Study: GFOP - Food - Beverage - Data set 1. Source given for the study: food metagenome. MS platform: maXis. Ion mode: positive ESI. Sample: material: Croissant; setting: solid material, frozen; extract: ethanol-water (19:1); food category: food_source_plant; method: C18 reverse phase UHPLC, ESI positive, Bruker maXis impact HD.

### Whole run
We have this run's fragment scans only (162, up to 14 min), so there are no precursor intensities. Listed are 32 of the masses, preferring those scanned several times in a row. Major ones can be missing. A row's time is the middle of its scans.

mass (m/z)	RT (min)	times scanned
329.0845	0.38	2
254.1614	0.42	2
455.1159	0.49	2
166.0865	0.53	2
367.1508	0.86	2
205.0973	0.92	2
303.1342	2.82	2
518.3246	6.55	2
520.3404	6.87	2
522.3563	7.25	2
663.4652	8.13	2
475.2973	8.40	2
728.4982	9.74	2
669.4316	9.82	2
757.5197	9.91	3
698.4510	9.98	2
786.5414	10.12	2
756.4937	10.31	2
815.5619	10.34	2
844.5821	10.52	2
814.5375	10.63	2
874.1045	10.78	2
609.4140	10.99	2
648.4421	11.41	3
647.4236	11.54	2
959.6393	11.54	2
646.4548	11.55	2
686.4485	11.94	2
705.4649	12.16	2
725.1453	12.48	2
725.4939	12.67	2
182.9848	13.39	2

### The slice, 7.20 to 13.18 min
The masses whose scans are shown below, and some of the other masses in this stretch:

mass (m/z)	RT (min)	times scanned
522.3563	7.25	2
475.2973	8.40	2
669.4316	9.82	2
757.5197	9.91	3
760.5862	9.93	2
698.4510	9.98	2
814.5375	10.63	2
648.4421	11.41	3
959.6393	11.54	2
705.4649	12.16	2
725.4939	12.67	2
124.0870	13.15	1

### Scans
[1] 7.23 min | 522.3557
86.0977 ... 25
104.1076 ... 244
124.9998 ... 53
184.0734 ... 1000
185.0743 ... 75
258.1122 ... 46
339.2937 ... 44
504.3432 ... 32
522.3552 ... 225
Level 3: LPC 18:1 | C26H52NO7P | [M+H]+.
Peaks:
  522.3552 precursor
  184.0734 C5H15NO4P+
  124.9998 C2H6O4P+
  104.1076 C5H14NO+

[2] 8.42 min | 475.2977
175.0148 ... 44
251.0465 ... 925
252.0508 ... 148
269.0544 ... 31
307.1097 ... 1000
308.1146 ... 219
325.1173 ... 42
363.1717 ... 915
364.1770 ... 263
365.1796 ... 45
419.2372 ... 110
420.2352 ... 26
C28H44O4P+; most likely C28H43O4P as [M+H]+. No structure assigned. Likely class: Organic phosphoric acids and derivatives.
Peaks:
  363.1717 C20H28O4P+
  307.1097 C16H20O4P+
  251.0465 C12H12O4P+
  175.0148 C6H8O4P+

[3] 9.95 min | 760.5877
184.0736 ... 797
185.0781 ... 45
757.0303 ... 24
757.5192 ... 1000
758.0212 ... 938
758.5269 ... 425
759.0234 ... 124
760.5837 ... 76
PC 34:1, C42H82NO8P, [M+H]+; phosphatidylcholine by its class-specific fragments.
Peaks:
  760.5837 precursor
  184.0736 C5H15NO4P+

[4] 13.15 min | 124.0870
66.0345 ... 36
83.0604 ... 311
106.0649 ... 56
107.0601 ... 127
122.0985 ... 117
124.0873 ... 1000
Composition C6H10N3+; not identified further.
Peaks:
  124.0873 precursor
  107.0601 C6H7N2+ (loss of NH3)
  83.0604 C4H7N2+ (loss of C2H3N)
  66.0345 C4H4N+ (loss of C2H6N2)

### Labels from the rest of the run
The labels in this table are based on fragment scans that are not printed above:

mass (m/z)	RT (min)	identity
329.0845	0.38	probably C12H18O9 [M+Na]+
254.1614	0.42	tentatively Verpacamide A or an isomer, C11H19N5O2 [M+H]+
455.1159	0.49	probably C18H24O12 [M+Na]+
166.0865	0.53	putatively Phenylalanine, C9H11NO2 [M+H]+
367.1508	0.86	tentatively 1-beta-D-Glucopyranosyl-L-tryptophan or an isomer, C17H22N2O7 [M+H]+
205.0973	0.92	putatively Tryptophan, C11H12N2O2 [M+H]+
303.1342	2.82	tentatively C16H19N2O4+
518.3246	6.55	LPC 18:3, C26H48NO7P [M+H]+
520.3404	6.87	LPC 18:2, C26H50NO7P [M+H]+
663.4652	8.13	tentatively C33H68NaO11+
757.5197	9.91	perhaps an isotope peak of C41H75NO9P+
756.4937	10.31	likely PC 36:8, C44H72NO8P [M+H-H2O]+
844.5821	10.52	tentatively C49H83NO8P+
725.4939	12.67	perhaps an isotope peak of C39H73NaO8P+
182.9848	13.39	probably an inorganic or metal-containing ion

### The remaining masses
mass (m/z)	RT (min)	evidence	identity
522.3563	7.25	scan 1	LPC 18:1, C26H52NO7P [M+H]+
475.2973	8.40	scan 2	probably C28H43O4P [M+H]+
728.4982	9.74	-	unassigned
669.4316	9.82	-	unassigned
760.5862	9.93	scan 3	PC 34:1, C42H82NO8P [M+H]+
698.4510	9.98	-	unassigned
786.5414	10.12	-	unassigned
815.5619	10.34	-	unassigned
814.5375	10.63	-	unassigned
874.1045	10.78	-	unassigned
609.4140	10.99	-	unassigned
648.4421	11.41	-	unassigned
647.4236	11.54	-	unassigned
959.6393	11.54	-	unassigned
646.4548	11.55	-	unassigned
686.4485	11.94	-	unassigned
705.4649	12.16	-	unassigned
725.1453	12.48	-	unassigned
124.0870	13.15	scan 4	C6H10N3+